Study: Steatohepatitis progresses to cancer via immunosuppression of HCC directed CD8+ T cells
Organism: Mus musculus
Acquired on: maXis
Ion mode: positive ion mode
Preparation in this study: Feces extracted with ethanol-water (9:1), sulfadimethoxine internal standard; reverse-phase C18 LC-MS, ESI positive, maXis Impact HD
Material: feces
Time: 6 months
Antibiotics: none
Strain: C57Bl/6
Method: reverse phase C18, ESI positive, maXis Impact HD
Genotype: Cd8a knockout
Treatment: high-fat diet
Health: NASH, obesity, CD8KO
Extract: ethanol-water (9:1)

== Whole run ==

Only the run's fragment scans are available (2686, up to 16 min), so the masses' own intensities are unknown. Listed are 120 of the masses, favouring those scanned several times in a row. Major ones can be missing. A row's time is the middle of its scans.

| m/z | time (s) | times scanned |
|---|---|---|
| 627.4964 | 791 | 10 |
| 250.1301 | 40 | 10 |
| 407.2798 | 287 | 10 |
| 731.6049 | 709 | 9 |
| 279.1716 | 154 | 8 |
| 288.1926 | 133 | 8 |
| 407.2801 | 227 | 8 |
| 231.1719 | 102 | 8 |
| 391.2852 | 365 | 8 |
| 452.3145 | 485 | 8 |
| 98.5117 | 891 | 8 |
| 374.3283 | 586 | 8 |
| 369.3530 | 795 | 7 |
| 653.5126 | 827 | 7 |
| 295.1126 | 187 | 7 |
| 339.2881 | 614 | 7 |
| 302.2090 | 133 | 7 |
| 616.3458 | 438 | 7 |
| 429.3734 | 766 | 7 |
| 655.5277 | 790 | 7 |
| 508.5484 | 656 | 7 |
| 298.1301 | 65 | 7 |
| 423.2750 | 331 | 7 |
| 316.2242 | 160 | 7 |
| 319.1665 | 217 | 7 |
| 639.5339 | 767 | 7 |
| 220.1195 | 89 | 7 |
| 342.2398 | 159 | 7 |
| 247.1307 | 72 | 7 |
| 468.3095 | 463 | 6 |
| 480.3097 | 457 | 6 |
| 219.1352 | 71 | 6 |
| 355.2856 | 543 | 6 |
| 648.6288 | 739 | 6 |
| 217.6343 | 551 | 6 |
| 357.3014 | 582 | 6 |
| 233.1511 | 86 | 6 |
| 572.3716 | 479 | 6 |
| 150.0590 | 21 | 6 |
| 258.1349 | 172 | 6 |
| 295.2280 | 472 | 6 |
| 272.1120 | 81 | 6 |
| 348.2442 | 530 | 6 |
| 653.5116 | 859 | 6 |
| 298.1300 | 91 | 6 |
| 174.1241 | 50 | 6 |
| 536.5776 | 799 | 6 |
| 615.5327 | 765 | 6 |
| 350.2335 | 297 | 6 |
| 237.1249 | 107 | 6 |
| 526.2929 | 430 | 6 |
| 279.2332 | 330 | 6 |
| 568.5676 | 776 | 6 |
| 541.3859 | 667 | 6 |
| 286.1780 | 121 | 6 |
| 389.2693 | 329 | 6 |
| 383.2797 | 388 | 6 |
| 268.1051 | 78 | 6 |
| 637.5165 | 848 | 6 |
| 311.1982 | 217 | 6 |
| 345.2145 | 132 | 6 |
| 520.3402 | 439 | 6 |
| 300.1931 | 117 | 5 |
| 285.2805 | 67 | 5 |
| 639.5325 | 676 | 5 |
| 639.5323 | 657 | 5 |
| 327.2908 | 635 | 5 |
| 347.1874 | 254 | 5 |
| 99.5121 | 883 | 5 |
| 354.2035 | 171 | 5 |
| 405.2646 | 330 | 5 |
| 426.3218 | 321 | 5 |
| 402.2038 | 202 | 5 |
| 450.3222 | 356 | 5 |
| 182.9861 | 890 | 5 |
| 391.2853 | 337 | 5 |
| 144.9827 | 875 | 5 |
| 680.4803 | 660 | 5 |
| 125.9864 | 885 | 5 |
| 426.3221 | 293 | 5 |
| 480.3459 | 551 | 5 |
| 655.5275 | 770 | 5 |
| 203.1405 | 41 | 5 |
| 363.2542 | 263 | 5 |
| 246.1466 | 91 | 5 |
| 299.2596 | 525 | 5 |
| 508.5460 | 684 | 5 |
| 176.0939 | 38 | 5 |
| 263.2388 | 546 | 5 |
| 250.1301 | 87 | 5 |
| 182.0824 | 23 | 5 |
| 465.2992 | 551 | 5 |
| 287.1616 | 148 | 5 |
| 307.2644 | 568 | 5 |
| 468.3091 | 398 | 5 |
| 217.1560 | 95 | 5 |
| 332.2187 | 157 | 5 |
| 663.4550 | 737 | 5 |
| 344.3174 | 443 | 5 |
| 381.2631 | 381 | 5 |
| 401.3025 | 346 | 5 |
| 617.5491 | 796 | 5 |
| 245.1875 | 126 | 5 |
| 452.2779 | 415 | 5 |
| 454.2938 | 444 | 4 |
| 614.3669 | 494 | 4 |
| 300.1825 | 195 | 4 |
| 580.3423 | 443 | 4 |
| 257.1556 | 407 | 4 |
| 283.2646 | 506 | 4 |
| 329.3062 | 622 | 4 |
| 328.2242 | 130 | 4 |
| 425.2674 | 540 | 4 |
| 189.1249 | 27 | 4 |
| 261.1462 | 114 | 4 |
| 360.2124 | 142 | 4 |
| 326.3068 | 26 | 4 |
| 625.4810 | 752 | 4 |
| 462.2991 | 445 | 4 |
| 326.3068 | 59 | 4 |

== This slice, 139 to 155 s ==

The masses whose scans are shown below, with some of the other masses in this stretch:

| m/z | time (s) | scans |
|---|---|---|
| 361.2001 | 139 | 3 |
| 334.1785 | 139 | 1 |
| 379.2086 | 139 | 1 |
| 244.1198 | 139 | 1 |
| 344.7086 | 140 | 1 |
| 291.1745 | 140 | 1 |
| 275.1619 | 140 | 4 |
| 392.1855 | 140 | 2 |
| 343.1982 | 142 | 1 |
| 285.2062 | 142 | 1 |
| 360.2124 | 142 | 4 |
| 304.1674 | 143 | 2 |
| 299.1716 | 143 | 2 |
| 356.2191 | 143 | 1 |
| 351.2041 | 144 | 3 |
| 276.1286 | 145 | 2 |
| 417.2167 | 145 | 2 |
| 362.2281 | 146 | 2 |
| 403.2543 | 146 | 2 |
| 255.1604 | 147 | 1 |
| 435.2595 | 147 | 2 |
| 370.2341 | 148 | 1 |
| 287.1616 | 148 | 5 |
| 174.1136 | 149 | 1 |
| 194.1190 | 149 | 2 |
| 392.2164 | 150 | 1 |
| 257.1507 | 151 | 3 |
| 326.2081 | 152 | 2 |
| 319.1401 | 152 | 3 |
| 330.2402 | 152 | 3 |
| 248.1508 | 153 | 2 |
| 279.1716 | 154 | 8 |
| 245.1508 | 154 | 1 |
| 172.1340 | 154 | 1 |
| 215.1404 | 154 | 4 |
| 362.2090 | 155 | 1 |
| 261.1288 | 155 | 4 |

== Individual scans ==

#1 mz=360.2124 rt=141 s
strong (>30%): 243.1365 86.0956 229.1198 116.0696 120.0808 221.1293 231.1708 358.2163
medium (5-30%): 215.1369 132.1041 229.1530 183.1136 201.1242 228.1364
Neutral losses: C5H7NO3 to 231.1708. By mass alone: 120.0808 C8H10N+, 116.0696 C5H10NO2+, 86.0956 C5H12N+. Formula: undetermined. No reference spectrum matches.

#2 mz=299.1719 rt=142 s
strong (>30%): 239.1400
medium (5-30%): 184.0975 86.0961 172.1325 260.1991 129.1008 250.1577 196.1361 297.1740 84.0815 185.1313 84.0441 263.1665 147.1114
By mass alone: 86.0961 C5H12N+, 84.0815 C5H10N+. Formula: undetermined. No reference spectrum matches.

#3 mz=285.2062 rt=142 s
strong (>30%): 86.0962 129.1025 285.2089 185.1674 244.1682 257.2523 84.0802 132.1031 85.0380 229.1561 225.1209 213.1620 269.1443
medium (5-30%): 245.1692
By mass alone: 86.0962 C5H12N+, 84.0802 C5H10N+. Formula: undetermined. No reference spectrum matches.

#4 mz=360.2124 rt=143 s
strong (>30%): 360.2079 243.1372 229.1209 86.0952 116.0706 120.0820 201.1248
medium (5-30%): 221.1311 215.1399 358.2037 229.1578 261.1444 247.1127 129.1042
By mass alone: 120.0820 C8H10N+, 116.0706 C5H10NO2+. Formula: undetermined. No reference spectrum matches.

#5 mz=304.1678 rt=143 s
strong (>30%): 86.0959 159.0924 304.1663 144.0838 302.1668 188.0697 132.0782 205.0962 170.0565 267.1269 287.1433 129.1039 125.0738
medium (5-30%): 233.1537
Best ion formula, uncertain: C16H22N3O3+.
Fragment ions:
- m/z 86.0959 C5H12N+
- m/z 129.1039 C6H13N2O+
- m/z 159.0924 C10H11N2+
- m/z 170.0565 C6H8N3O3+
- m/z 188.0697 C11H10NO2+
- m/z 205.0962 C11H13N2O2+
- m/z 233.1537 C15H21O2+
- m/z 304.1663 C16H22N3O3+ precursor
Candidates for C16H21N3O3 [M+H]+, with the chance of each:
- tryptophylvaline, CC(C)C(NC(=O)C(N)Cc1c[nH]c2ccccc12)C(=O)O (0.20)
- Val-trp, CC(C)C(N)C(=O)NC(Cc1c[nH]c2ccccc12)C(=O)O (0.17)
- 2-(2-aminopentanoylamino)-3-(1H-indol-3-yl)propanoic acid, CCCC(N)C(=O)NC(Cc1c[nH]c2ccccc12)C(=O)O (0.10)
- something else (0.53)

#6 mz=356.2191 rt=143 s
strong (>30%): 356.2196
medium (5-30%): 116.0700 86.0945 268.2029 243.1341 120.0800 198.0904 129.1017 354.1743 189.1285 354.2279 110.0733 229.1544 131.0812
Best ion formula, uncertain: C17H30N3O5+. The call may need more than this one scan.
Fragment ions:
- m/z 116.0700 C5H10NO2+
- m/z 120.0800 C8H10N+
- m/z 129.1017 C6H13N2O+
- m/z 131.0812 C5H11N2O2+
- m/z 189.1285 C13H17O+
- m/z 229.1544 C11H21N2O3+
- m/z 243.1341 C11H19N2O4+
- m/z 268.2029 C14H26N3O2+
- m/z 356.2196 C17H30N3O5+ precursor

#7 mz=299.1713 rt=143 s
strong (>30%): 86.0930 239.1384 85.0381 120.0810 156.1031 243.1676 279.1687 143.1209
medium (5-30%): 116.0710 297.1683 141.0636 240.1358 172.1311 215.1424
By mass alone: 156.1031 C8H14NO2+, 120.0810 C8H10N+, 116.0710 C5H10NO2+. Formula: undetermined. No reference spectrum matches.

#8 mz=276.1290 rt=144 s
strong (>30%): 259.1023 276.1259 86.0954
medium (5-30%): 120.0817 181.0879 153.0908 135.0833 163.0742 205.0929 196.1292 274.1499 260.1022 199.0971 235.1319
Best ion formula, uncertain: C12H22NO4S+. This scan alone may not settle the call.
Fragment ions:
- m/z 135.0833 C6H15OS+
- m/z 153.0908 C9H13O2+
- m/z 181.0879 C10H13O3+
- m/z 199.0971 C10H15O4+
- m/z 259.1023 C12H19O4S+
- m/z 276.1259 C12H22NO4S+ precursor

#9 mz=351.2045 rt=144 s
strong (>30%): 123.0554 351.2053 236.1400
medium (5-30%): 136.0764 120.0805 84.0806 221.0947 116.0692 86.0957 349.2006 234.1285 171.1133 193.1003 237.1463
Likely formula C17H26N4O4 ([M+H]+, ion C17H27N4O4+). This scan alone may not settle the call.
Fragment ions:
- m/z 84.0806 C5H10N+
- m/z 86.0957 C5H12N+
- m/z 120.0805 C8H10N+
- m/z 123.0554 C6H7N2O+
- m/z 136.0764 C8H10NO+
- m/z 171.1133 C8H15N2O2+
- m/z 193.1003 C15H13+
- m/z 236.1400 C12H18N3O2+
- m/z 351.2053 C17H27N4O4+ precursor

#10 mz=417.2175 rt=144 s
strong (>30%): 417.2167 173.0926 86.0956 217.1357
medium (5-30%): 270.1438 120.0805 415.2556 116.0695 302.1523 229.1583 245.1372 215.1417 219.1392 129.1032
[M+H]+ of C21H28N4O5; a weak lead is NC(Cc1ccccc1)C(=O)N1CCCC1C(=O)NCC(=O)N1CCCC1C(=O)O or something close to it. Class: Polypeptides. This scan alone may not settle the call.
Fragment ions:
- m/z 86.0956 C5H12N+
- m/z 120.0805 C8H10N+
- m/z 129.1032 C6H13N2O+
- m/z 173.0926 C7H13N2O3+
- m/z 217.1357 C13H17N2O+
- m/z 219.1392 C14H19O2+
- m/z 229.1583 C16H21O+
- m/z 270.1438 C12H20N3O4+
- m/z 417.2167 C21H29N4O5+ precursor

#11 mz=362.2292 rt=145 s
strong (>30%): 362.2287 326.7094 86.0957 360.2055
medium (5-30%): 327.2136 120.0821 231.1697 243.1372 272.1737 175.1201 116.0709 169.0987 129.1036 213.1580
By mass alone: 129.1036 C6H13N2O+, 120.0821 C8H10N+, 116.0709 C5H10NO2+, 86.0957 C5H12N+. Formula: undetermined. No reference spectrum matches.

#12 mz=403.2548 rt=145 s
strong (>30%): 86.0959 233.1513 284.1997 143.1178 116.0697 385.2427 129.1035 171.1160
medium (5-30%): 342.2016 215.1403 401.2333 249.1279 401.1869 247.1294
Neutral losses: H2O to 385.2427. By mass alone: 129.1035 C6H13N2O+, 116.0697 C5H10NO2+, 86.0959 C5H12N+. Formula candidates: C18H35N4O6+, score 0.20. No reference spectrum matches.

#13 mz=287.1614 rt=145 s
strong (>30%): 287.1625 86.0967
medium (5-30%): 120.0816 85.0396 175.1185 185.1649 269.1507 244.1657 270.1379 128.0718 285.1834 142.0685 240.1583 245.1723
Neutral losses: H2O to 269.1507. Formula candidates: C13H23N2O5+, score 0.78. The first would be C13H22N2O5 as [M+H]+. Under C13H23N2O5+: peaks explained: 269.1507 C13H21N2O4+, 185.1649 C10H21N2O+, 128.0718 C6H10NO2+, 120.0816 C8H10N+, 86.0967 C5H12N+, 85.0396 C3H5N2O+. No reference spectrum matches.

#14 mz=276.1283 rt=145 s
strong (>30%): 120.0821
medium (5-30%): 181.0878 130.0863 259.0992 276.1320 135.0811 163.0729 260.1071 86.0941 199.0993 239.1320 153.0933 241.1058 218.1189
Ion formula C12H22NO4S+; adduct and structure open. This scan alone may not settle the call.
Fragment ions:
- m/z 135.0811 C9H11O+
- m/z 181.0878 C10H13O3+
- m/z 259.0992 C12H19O4S+

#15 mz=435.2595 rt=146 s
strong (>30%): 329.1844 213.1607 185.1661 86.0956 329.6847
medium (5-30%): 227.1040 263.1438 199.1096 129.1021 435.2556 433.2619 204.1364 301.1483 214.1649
By mass alone: 86.0956 C5H12N+. Formula: undetermined. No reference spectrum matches.

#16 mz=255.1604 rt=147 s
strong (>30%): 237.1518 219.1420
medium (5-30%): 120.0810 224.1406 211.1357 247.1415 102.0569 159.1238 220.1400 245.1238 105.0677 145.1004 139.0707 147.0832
By mass alone: 120.0810 C8H10N+. Formula: undetermined. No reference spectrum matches.

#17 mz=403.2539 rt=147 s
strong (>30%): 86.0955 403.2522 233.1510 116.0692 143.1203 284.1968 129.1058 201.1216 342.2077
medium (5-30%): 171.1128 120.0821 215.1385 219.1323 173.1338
Likely formula C18H34N4O6 ([M+H]+, ion C18H35N4O6+).
Fragment ions:
- m/z 86.0955 C5H12N+
- m/z 120.0821 C8H10N+
- m/z 171.1128 C8H15N2O2+
- m/z 173.1338 C13H17+
- m/z 215.1385 C10H19N2O3+
- m/z 233.1510 C10H21N2O4+
- m/z 284.1968 C14H26N3O3+
- m/z 403.2522 C18H35N4O6+ precursor

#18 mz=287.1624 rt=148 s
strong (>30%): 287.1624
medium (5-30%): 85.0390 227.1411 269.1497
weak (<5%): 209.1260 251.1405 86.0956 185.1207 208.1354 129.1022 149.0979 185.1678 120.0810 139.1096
Best ion formula, uncertain: C13H23N2O5+. The call may need more than this one scan.
Fragment ions:
- m/z 85.0390 C3H5N2O+
- m/z 86.0956 C5H12N+
- m/z 120.0810 C8H10N+
- m/z 129.1022 C6H13N2O+
- m/z 208.1354 C12H18NO2+
- m/z 227.1411 C11H19N2O3+
- m/z 251.1405 C13H19N2O3+
- m/z 269.1497 C13H21N2O4+
- m/z 287.1624 C13H23N2O5+ precursor

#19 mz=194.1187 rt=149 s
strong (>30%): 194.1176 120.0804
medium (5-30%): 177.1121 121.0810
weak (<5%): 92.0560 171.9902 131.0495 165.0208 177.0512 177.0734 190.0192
[M+H]+ of C11H15NO2, probably Ethyl L-phenylalanate, CCOC(=O)C(N)Cc1ccccc1. Class: Carboxylic acids and derivatives. This scan alone may not settle the call.
Fragment ions:
- m/z 120.0804 C8H10N+ phenylalanine immonium
- m/z 131.0495 C9H7O+
- m/z 194.1176 C11H16NO2+ precursor
Candidates for C11H15NO2 [M+H]+, with the chance of each:
- Ethyl L-phenylalanate, CCOC(=O)C(N)Cc1ccccc1 (0.76)
- something else (0.24)

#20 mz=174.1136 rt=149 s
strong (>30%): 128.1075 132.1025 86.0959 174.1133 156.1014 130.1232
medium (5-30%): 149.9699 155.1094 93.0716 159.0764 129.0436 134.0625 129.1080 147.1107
Likely formula C8H15NO3 ([M+H]+, ion C8H16NO3+). Class: Carboxylic acids and derivatives.
Fragment ions:
- m/z 86.0959 C5H12N+
- m/z 128.1075 C7H14NO+
- m/z 130.1232 C7H16NO+
- m/z 132.1025 C6H14NO2+
- m/z 156.1014 C8H14NO2+
- m/z 174.1133 C8H16NO3+ precursor
Candidates for C8H15NO3 [M+H]+, with the chance of each:
- N-acetyl-l-leucine, CC(=O)NC(CC(C)C)C(=O)O (0.20)
- N-Acetyl-allo-isoleucine, CCC(C)C(NC(C)=O)C(=O)O (0.05)
- something else (0.75)

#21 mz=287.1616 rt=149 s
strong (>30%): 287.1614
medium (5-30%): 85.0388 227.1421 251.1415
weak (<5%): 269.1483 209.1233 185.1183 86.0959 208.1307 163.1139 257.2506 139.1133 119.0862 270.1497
Best ion formula, uncertain: C13H23N2O5+. The call may need more than this one scan.
Fragment ions:
- m/z 85.0388 C3H5N2O+
- m/z 86.0959 C5H12N+
- m/z 119.0862 C9H11+
- m/z 139.1133 C9H15O+
- m/z 185.1183 C10H17O3+
- m/z 251.1415 C13H19N2O3+
- m/z 269.1483 C13H21N2O4+
- m/z 287.1614 C13H23N2O5+ precursor

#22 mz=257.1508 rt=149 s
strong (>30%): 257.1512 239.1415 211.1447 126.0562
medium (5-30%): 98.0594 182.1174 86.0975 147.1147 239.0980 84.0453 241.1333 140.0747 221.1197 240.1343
Likely formula C12H20N2O4 ([M+H]+, ion C12H21N2O4+).
Fragment ions:
- m/z 84.0453 C4H6NO+
- m/z 86.0975 C5H12N+
- m/z 98.0594 C5H8NO+
- m/z 126.0562 C6H8NO2+
- m/z 182.1174 C10H16NO2+
- m/z 211.1447 C11H19N2O2+
- m/z 239.1415 C12H19N2O3+

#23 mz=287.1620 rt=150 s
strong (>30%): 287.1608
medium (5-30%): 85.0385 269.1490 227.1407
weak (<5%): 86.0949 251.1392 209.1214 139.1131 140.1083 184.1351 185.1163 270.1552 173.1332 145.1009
Neutral losses: C2H4O2 to 227.1407. By mass alone: 173.1332 C13H17+, 140.1083 C8H14NO+, 139.1131 C9H15O+, 85.0385 C3H5N2O+. Formula candidates: C13H23N2O5+, score 0.26. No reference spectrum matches.

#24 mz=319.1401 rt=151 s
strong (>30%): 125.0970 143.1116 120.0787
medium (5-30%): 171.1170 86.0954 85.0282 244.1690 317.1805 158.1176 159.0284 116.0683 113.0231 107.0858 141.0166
By mass alone: 107.0858 C8H11+, 86.0954 C5H12N+. Formula: undetermined. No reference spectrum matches.

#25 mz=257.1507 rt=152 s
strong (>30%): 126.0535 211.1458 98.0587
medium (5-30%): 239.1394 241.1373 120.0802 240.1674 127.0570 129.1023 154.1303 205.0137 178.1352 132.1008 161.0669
Best ion formula, uncertain: C12H21N2O4+.

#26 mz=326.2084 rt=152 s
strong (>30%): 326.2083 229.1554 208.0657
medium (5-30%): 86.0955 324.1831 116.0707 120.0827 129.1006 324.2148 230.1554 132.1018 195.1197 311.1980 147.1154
Ion formula C16H28N3O4+; adduct and structure open. This scan alone may not settle the call.

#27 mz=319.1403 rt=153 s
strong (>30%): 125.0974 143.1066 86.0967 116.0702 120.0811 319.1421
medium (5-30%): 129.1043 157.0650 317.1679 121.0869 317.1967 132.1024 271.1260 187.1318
Neutral losses: C6H8O6 to 143.1066. By mass alone: 125.0974 C8H13O+, 120.0811 C8H10N+, 116.0702 C5H10NO2+, 86.0967 C5H12N+. Formula candidates: C15H19N4O4+, score 0.17. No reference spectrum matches.

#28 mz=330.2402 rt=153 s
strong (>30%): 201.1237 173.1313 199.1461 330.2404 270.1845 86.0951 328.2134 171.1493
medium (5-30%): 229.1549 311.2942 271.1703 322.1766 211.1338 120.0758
Ion formula C16H32N3O4+; adduct and structure open. This scan alone may not settle the call.

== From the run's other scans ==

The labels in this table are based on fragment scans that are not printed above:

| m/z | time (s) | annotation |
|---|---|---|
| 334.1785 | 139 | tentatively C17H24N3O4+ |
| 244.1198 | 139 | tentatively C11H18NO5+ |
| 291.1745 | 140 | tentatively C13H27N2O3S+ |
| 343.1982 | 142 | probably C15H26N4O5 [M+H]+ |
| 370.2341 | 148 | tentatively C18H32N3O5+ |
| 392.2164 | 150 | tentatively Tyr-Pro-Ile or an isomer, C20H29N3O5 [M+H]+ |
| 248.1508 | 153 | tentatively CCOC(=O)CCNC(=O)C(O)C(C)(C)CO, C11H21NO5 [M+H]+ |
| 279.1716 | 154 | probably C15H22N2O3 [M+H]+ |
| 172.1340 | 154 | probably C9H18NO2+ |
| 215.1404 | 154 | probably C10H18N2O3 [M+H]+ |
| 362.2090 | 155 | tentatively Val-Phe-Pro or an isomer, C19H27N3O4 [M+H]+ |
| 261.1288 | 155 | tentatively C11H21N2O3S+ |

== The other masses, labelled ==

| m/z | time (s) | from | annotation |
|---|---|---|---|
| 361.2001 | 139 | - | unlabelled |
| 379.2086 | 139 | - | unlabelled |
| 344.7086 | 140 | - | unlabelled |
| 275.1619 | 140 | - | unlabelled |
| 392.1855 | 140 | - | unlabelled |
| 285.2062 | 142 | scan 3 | unlabelled |
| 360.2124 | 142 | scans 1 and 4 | unlabelled |
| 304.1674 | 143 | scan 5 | tentatively C16H22N3O3+ |
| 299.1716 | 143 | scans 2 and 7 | unlabelled |
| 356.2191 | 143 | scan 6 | tentatively C17H30N3O5+ |
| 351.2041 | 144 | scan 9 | probably C17H26N4O4 [M+H]+ |
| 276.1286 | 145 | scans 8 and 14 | tentatively C12H22NO4S+ |
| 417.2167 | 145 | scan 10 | tentatively NC(Cc1ccccc1)C(=O)N1CCCC1C(=O)NCC(=O)N1CCCC1C(=O)O or an isomer, C21H28N4O5 [M+H]+ |
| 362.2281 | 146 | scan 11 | unlabelled |
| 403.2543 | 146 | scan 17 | probably C18H34N4O6 [M+H]+ |
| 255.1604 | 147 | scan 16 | unlabelled |
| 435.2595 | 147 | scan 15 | unlabelled |
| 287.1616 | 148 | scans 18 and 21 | tentatively C13H23N2O5+ |
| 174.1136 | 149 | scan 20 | probably C8H15NO3 [M+H]+ |
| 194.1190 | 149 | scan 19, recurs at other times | likely Ethyl L-phenylalanate, C11H15NO2 [M+H]+ (perhaps background, or a peak's tail) |
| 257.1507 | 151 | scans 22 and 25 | probably C12H20N2O4 [M+H]+ |
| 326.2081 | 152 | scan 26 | probably C16H28N3O4+ |
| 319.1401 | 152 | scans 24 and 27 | unlabelled |
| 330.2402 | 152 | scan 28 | probably C16H32N3O4+ |
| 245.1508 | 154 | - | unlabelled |